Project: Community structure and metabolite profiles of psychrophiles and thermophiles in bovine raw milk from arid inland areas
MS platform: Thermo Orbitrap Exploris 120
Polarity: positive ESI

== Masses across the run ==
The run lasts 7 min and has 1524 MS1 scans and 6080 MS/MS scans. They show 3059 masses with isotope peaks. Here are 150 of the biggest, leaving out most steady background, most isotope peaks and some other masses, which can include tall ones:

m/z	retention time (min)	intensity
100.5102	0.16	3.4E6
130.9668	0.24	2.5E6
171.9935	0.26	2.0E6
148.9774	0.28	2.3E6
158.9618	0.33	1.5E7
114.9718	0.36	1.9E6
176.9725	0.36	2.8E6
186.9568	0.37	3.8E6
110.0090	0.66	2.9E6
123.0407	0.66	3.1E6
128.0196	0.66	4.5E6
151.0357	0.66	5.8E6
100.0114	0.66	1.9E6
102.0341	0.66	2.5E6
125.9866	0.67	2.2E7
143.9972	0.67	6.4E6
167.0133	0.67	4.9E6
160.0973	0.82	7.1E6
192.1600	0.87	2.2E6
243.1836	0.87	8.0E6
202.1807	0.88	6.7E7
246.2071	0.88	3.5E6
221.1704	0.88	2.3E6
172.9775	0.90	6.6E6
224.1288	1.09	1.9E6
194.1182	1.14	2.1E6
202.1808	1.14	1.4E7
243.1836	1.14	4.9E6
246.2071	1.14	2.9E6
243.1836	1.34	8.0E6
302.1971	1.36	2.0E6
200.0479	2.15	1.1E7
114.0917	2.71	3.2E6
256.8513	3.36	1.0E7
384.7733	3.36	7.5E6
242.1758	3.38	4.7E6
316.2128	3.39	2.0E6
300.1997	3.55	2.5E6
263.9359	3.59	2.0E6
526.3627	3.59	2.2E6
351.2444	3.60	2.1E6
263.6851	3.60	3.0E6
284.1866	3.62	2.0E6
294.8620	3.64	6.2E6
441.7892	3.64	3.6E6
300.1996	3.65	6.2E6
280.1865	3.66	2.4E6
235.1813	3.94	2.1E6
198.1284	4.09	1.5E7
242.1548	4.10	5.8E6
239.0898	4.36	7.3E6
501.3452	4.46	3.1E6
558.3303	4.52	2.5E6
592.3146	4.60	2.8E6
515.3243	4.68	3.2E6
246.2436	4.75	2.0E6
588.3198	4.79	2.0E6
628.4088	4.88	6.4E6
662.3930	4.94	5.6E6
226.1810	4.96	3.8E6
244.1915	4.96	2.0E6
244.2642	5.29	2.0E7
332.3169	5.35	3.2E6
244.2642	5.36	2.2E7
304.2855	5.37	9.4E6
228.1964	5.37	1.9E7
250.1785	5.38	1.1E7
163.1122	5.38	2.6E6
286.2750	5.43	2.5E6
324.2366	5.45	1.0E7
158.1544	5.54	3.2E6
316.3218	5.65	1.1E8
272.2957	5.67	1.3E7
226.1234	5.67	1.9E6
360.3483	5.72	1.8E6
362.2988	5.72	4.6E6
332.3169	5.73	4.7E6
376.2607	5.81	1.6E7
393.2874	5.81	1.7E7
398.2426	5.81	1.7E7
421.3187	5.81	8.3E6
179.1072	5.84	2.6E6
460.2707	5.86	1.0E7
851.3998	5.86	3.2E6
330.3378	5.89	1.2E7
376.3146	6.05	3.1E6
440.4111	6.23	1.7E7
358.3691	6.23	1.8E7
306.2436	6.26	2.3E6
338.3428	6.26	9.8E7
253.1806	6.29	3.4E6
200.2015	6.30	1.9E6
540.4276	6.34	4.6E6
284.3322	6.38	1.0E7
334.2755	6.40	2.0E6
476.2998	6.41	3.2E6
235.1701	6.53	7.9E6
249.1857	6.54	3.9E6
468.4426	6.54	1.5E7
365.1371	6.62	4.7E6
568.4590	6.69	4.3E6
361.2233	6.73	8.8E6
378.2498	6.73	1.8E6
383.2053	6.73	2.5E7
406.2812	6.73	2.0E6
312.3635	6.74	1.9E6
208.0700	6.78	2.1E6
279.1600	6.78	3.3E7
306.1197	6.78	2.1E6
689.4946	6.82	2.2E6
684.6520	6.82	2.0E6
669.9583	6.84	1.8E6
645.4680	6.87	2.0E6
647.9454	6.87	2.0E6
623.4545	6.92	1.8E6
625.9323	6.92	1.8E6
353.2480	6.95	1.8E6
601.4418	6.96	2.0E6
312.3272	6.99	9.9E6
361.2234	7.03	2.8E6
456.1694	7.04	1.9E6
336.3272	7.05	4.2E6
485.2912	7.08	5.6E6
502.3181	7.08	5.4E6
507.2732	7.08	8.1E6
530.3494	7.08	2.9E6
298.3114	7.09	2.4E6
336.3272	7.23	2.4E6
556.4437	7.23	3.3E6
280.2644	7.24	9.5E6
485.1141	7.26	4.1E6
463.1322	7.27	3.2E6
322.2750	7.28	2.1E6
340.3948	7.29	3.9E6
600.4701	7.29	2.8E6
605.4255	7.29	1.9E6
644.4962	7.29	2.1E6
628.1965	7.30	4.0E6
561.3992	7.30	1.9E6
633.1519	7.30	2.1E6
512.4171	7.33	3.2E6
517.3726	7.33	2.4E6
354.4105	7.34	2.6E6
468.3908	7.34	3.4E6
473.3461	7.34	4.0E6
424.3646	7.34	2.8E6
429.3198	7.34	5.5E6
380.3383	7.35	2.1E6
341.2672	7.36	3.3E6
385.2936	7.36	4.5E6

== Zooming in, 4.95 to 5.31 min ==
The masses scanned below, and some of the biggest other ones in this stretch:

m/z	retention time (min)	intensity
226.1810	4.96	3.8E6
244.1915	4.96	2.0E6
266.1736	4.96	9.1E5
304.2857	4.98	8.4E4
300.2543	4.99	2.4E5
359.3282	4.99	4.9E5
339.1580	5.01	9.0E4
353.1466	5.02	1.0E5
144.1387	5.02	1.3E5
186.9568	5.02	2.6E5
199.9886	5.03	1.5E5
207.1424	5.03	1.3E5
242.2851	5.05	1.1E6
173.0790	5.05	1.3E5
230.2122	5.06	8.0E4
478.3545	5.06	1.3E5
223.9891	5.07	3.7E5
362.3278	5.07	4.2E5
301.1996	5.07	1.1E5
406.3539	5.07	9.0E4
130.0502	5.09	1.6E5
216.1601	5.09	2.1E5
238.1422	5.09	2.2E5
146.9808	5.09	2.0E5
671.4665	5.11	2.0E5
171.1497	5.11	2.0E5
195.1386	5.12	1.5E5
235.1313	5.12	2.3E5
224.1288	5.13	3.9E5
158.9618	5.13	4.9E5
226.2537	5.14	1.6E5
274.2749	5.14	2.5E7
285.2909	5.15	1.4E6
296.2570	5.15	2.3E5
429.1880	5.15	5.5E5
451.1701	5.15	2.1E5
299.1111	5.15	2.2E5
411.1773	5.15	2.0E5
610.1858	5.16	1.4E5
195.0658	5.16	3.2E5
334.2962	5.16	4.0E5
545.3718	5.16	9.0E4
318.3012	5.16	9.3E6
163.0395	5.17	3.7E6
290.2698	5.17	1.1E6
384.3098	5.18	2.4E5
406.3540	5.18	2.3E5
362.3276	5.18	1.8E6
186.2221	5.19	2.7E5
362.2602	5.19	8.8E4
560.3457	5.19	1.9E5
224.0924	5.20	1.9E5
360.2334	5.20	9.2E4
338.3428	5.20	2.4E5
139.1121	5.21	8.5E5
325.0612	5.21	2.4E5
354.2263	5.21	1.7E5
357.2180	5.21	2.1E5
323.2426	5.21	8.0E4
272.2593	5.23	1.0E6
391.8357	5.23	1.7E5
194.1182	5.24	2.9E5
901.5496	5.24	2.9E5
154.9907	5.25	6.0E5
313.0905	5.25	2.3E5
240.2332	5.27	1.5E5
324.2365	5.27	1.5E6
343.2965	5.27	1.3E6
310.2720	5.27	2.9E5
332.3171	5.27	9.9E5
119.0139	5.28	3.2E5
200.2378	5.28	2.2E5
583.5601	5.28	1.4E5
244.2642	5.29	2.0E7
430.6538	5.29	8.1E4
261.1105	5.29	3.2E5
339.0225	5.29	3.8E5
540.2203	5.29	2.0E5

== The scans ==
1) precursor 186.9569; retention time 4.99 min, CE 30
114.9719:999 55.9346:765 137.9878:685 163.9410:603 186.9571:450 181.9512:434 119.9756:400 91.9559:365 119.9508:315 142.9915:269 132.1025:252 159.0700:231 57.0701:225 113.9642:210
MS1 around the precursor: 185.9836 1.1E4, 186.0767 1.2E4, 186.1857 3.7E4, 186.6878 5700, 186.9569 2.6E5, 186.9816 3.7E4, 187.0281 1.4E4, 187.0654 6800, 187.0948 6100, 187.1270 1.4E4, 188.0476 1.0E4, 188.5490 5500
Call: Reads as inorganic or metal-containing ion.

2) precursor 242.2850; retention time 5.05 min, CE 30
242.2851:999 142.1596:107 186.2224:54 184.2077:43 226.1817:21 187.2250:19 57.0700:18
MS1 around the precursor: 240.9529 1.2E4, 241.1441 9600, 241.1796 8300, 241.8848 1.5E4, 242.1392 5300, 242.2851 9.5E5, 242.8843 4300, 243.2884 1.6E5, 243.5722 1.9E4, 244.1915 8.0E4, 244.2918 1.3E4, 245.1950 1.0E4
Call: Peaks explained: 186.2224 C12H28N+, 142.1596 C9H20N+, 57.0700 C4H9+. The ion is C16H36N+. Class: Organonitrogen compounds.

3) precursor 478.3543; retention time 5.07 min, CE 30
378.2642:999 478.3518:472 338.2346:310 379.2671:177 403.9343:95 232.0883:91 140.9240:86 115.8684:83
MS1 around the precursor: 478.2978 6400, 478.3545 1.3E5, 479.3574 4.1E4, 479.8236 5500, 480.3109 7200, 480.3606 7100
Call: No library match. Candidate ion formulas, none certain: C28H48NO5+, score 0.80. If right, neutral C28H47NO5, [M+H]+.

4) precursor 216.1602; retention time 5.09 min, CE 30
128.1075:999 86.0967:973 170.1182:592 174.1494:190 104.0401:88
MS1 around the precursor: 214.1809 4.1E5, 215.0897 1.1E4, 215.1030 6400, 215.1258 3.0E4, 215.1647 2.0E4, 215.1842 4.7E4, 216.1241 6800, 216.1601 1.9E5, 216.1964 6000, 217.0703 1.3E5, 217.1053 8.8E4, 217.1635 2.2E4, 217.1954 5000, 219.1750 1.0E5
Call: [M+H]+ of C11H21NO3: Ethyl 3-(N-butylacetamido)propionate, CCCCN(CCC(=O)OCC)C(C)=O. Class: Carboxylic acids and derivatives.
Ranked candidates for C11H21NO3 [M+H]+:
- Ethyl 3-(N-butylacetamido)propionate, CCCCN(CCC(=O)OCC)C(C)=O 0.96
- other 0.04

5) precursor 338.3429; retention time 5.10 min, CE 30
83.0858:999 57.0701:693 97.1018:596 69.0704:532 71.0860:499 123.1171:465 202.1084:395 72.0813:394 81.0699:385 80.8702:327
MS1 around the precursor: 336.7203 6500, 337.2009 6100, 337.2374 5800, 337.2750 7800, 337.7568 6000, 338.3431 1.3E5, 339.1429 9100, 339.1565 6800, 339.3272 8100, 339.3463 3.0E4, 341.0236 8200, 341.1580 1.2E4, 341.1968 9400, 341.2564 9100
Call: Assigned product ions: 83.0858 C6H11+, 57.0701 C4H9+. Probably FA 22:1 amide, C22H43NO, as [M+H]+.

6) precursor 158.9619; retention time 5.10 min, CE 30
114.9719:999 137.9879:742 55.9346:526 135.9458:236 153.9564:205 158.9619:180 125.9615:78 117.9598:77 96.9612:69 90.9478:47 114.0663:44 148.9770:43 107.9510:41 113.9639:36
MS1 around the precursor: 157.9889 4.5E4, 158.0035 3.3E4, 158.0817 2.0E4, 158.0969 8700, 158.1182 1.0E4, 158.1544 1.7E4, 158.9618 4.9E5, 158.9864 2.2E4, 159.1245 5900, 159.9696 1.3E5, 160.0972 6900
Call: Reads as salt cluster ion.

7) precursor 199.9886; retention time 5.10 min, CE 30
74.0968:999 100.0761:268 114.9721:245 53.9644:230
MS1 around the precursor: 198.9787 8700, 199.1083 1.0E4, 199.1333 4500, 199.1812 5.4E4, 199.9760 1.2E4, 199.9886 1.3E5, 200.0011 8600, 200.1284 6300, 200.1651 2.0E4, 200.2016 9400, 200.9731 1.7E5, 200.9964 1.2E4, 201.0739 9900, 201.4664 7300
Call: Reads as iron adduct ion (FeC5H8N2O3+). This scan alone may not settle the call.

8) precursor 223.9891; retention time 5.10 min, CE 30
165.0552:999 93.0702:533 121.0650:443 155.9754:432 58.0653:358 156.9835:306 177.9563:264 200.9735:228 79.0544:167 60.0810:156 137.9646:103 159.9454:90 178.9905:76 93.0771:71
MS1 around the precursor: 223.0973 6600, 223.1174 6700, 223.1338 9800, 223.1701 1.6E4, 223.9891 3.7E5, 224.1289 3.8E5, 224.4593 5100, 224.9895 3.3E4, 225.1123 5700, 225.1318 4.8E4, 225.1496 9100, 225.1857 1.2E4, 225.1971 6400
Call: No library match. Formula: undetermined. The spectrum may be mixed.

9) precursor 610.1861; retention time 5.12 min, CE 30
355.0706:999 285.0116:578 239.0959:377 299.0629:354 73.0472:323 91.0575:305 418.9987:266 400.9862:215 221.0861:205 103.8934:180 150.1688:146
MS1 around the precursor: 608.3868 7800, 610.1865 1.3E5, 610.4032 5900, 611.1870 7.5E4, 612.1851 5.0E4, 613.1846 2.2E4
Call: Reads as siloxane background ion.

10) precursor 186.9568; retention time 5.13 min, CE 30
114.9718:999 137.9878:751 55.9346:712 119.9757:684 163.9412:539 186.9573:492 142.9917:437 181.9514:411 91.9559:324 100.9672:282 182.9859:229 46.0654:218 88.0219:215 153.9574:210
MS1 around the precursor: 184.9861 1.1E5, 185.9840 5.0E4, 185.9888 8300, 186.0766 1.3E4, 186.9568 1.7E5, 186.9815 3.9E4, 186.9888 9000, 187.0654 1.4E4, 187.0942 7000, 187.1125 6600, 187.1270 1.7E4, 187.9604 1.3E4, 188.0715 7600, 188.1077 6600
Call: Reads as inorganic or metal-containing ion.

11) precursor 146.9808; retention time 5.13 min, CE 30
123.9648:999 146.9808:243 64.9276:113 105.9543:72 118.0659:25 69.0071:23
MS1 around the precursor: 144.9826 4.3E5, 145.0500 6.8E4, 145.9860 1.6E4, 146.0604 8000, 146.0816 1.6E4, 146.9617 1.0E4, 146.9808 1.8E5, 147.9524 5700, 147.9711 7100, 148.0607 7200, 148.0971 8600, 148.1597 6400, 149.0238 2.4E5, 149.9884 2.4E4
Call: Reads as magnesium adduct ion (MgC2H4N2O2Cl+).

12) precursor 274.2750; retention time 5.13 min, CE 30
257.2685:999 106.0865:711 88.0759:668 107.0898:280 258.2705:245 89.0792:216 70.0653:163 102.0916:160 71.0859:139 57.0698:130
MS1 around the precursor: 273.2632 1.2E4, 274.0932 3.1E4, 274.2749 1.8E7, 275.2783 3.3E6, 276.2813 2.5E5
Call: Fragment formulas: 71.0859 C5H11+, 57.0698 C4H9+. The ion is C16H36NO2+.

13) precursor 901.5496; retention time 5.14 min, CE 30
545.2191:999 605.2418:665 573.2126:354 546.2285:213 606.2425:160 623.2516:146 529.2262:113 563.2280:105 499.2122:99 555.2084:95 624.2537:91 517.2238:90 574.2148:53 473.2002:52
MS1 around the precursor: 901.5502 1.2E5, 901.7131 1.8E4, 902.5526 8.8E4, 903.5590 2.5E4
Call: Likely formula C55H72N4O7 ([M+H]+, ion C55H73N4O7+).

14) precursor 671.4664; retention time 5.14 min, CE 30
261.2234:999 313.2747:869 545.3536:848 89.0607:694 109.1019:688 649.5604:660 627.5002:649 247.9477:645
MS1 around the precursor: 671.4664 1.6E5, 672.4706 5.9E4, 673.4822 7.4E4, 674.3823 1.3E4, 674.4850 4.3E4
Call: Tentative composition C37H68O8P+.

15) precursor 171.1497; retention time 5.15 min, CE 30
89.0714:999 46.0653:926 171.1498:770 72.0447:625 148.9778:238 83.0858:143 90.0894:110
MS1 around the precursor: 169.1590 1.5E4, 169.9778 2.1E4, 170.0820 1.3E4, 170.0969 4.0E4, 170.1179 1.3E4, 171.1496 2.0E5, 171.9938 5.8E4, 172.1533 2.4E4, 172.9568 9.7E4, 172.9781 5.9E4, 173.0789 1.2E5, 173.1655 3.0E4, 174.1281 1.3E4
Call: Likely 3-Cyclohexyl-1,1-dimethylurea, CN(C)C(=O)NC1CCCCC1 (C9H18N2O, [M+H]+). Class: Organic carbonic acids and derivatives.
Ranked candidates for C9H18N2O [M+H]+:
- 3-Cyclohexyl-1,1-dimethylurea, CN(C)C(=O)NC1CCCCC1 0.90
- other 0.10

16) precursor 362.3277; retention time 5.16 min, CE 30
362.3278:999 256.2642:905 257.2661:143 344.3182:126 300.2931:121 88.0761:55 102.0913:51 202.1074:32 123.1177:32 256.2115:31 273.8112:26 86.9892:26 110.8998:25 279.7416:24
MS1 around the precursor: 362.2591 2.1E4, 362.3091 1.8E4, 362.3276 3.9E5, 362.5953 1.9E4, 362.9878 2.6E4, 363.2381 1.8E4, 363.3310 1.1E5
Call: Likely formula C20H43NO4 ([M+H]+, ion C20H44NO4+).
Ranked candidates for C20H43NO4 [M+H]+:
- CCCCCCCCCCCCN(CCO)CCOCCOCCO (in silico) 0.15
- CCCCCCCCCCCCN(CCOCCO)CCOCCO 0.06
- other 0.79

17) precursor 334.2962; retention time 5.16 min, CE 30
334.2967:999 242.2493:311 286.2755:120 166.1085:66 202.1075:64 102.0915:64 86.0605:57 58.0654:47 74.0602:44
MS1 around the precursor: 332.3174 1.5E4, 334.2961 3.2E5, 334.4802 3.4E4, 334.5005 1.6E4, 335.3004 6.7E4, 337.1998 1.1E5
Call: Peaks explained: 286.2755 C17H36NO2+, 242.2493 C15H32NO+, 166.1085 C6H16NO4+, 102.0915 C5H12NO+, 86.0605 C4H8NO+, 58.0654 C3H8N+. The ion is C18H40NO4+.

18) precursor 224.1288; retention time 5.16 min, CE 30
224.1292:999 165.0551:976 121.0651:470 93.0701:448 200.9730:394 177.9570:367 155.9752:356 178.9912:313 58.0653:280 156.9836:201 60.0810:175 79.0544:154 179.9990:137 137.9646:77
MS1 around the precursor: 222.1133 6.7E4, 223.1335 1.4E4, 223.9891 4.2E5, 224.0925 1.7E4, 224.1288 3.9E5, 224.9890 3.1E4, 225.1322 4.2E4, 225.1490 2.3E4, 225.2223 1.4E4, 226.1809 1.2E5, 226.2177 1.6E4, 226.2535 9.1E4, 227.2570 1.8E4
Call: Tentative composition C12H18NO3+. The spectrum may be mixed.

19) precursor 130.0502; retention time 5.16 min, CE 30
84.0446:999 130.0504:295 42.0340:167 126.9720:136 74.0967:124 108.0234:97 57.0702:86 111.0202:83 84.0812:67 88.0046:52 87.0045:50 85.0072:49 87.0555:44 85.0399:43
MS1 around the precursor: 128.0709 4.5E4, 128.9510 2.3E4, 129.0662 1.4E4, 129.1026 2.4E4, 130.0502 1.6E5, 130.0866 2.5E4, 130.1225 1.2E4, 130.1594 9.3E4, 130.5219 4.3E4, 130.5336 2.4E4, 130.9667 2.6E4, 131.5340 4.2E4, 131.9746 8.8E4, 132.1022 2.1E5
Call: Likely Pyroglutamic acid, O=C1CCC(C(=O)O)N1 (C5H7NO3, [M+H]+). Class: Carboxylic acids and derivatives. The spectrum may be mixed.
Ranked candidates for C5H7NO3 [M+H]+:
- Pyroglutamic acid, O=C1CCC(C(=O)O)N1 0.73
- other 0.27

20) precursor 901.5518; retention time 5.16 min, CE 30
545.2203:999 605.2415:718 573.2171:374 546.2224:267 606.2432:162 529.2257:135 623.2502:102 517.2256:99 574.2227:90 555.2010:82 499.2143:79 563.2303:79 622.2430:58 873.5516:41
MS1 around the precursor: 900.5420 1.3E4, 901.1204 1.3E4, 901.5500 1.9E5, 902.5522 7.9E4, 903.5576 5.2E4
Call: Likely formula C55H72N4O7 ([M+H]+, ion C55H73N4O7+).

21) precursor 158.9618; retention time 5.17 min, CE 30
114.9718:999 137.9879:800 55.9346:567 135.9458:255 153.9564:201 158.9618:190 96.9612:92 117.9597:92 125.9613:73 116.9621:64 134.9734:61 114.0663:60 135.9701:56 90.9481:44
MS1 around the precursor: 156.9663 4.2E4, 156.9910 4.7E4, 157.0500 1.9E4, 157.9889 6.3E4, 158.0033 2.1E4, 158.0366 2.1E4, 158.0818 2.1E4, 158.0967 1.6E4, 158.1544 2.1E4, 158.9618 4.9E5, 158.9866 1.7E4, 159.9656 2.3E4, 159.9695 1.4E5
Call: Reads as salt cluster ion.

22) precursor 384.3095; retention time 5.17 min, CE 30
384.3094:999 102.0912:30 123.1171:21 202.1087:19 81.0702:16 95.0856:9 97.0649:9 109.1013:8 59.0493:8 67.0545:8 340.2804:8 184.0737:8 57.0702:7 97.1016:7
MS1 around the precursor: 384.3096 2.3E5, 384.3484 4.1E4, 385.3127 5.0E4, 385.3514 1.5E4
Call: Appears at about the same time as scan 16, and the two masses fit one molecule, C20H43NO4, as [M+H]+ there and [M+Na]+ here. So this ion is probably C20H43NNaO4+.

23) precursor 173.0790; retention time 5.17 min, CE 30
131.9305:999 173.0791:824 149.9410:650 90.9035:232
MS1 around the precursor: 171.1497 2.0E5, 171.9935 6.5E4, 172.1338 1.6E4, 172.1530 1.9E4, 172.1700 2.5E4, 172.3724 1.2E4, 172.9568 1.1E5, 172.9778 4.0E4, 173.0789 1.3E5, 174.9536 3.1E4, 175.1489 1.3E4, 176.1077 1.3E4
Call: Reads as inorganic or metal-containing ion. The spectrum may be mixed.

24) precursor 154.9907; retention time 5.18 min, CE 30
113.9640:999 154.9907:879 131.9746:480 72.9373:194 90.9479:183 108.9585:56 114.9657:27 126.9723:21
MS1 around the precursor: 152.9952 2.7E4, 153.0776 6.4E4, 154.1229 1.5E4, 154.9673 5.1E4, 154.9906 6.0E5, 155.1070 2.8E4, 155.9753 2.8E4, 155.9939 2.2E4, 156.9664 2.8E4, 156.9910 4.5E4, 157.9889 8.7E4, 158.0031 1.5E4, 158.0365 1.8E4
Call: Reads as inorganic or metal-containing ion.

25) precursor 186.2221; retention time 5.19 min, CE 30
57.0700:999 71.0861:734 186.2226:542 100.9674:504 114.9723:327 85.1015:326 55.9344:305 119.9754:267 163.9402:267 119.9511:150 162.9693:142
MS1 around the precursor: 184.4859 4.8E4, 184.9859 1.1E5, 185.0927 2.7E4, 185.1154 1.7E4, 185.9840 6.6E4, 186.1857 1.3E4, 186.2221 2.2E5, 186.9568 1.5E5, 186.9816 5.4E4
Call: Assigned ions: 71.0861 C5H11+, 57.0700 C4H9+. The ion is C12H28N+.

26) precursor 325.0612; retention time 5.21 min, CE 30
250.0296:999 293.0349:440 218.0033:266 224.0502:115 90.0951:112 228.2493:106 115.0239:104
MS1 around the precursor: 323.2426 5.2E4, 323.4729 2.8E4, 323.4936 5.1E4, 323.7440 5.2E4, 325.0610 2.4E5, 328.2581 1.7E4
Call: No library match. Candidate ion formulas, none certain: C12H13N4O5S+, score 0.53. If right, neutral C12H12N4O5S, [M+H]+. Neutral losses: CH4O to 293.0349, C2H5NO2 to 250.0296.

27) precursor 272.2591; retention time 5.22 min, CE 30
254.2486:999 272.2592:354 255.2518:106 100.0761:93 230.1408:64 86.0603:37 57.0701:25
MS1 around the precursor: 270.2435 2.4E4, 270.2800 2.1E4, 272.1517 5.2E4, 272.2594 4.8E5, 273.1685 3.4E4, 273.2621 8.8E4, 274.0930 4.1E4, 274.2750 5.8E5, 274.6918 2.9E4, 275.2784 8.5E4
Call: Fragments: 254.2486 C16H32NO+, 100.0761 C5H10NO+. The ion is C16H34NO2+. Possibly formed in the source.

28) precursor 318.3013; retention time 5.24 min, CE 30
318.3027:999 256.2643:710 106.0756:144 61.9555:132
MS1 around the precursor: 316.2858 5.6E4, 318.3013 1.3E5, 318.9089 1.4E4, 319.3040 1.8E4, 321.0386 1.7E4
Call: The ion is C18H40NO3+.

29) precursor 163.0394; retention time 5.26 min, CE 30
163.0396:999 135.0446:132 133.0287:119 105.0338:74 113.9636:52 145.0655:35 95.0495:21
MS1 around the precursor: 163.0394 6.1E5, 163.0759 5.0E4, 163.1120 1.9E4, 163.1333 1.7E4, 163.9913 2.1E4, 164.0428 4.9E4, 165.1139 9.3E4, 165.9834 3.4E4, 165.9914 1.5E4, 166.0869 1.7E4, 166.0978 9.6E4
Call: The ion is C9H7O3+.

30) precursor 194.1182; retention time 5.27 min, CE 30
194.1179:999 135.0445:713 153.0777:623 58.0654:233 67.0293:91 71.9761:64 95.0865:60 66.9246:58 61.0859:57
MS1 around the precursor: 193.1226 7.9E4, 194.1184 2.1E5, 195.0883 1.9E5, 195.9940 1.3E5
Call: Assigned product ions: 135.0445 C8H7O2+, 95.0865 C7H11+, 58.0654 C3H8N+. Likely formula C11H15NO2 ([M+H]+, ion C11H16NO2+).
Ranked candidates for C11H15NO2 [M+H]+:
- 1,3-Benzodioxolylbutanamine, CCC(N)Cc1ccc2c(c1)OCO2 0.07
- CNC(C)Cc1cccc(C(=O)O)c1 (in silico) 0.03
- other 0.90

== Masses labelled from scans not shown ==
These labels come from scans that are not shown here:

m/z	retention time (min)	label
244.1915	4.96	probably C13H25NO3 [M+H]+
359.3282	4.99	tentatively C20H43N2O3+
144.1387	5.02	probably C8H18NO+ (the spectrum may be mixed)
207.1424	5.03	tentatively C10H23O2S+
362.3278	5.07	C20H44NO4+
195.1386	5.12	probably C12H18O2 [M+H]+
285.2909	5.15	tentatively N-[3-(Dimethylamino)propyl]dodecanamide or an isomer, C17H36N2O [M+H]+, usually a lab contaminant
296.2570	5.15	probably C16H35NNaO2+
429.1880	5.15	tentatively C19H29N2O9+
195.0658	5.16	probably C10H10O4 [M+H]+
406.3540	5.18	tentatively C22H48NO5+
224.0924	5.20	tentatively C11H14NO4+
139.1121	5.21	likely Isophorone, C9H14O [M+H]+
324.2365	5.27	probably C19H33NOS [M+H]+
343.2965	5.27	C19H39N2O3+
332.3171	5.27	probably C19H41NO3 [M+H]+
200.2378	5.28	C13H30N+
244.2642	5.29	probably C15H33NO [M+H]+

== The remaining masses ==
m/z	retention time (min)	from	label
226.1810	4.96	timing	probably [M+H-H2O]+ of the molecule that gives 244.1915 (C13H25NO3)
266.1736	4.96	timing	probably [M+Na]+ of the molecule that gives 244.1915 (C13H25NO3)
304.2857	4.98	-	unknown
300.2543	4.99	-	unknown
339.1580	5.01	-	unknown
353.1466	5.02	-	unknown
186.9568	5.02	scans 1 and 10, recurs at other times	probably an inorganic or metal-containing ion (perhaps background, or a peak's tail)
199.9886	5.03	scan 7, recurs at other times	probably an iron adduct ion (perhaps background, or a peak's tail)
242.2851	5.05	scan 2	C16H36N+
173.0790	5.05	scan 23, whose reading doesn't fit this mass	unknown
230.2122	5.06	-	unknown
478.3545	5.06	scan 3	unknown
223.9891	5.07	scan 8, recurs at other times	unknown (perhaps background, or a peak's tail)
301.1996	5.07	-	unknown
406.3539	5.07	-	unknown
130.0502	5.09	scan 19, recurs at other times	likely Pyroglutamic acid, C5H7NO3 [M+H]+ (the spectrum may be mixed) (perhaps background, or a peak's tail)
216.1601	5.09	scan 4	Ethyl 3-(N-butylacetamido)propionate, C11H21NO3 [M+H]+
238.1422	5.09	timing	probably [M+Na]+ of the molecule that gives 216.1601 (Ethyl 3-(N-butylacetamido)propionate)
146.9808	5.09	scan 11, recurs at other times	probably a magnesium adduct ion (perhaps background, or a peak's tail)
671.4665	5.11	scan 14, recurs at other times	tentatively C37H68O8P+ (perhaps background, or a peak's tail)
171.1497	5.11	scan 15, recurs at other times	likely 3-Cyclohexyl-1,1-dimethylurea, C9H18N2O [M+H]+ (perhaps background, or a peak's tail)
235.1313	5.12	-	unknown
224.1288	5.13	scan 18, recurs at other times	tentatively C12H18NO3+ (the spectrum may be mixed) (perhaps background, or a peak's tail)
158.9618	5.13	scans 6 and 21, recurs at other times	probably a salt cluster ion (perhaps background, or a peak's tail)
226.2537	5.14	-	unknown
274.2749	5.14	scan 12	C16H36NO2+
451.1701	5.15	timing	probably [M+Na]+ of the molecule that gives 429.1880 (tentatively C19H28N2O9)
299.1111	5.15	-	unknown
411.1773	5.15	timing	probably [M+H-H2O]+ of the molecule that gives 429.1880 (tentatively C19H28N2O9)
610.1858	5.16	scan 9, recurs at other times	probably a siloxane background ion (perhaps background, or a peak's tail)
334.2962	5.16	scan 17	C18H40NO4+
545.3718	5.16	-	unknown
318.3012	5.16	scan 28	C18H40NO3+
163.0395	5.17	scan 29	C9H7O3+
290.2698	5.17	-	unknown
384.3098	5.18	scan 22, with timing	probably [M+Na]+ of the molecule that gives 362.3276 (C20H43NO4)
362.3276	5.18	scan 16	probably C20H43NO4 [M+H]+
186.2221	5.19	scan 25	C12H28N+
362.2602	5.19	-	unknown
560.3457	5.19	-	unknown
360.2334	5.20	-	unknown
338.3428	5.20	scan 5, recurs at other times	likely FA 22:1 amide, C22H43NO [M+H]+, usually a lab contaminant (perhaps background, or a peak's tail)
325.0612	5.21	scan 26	unknown
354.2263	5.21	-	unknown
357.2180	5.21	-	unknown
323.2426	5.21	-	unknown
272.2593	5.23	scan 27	C16H34NO2+
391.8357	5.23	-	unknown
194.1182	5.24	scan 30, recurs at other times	probably C11H15NO2 [M+H]+ (perhaps background, or a peak's tail)
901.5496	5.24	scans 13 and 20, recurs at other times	probably C55H72N4O7 [M+H]+ (perhaps background, or a peak's tail)
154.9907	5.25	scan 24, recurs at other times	probably an inorganic or metal-containing ion (perhaps background, or a peak's tail)
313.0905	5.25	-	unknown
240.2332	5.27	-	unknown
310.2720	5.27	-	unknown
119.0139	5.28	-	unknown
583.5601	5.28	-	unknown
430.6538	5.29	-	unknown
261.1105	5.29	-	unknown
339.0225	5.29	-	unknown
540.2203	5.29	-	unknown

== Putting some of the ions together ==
- At 4.96 min, 3 masses probably come from one molecule, C13H25NO3: 244.1915 [M+H]+, 266.1736 [M+Na]+ and 226.1810 [M+H-H2O]+.
- At 5.09 min, 2 masses probably come from one molecule, Ethyl 3-(N-butylacetamido)propionate (C11H21NO3): 216.1601 [M+H]+ and 238.1422 [M+Na]+.
- At 5.15 min, 3 masses probably come from one molecule, C19H28N2O9: 429.1880 [M+H]+, 451.1701 [M+Na]+ and 411.1773 [M+H-H2O]+.
- At 5.18 min, 2 masses probably come from one molecule, C20H43NO4: 362.3276 [M+H]+ and 384.3098 [M+Na]+.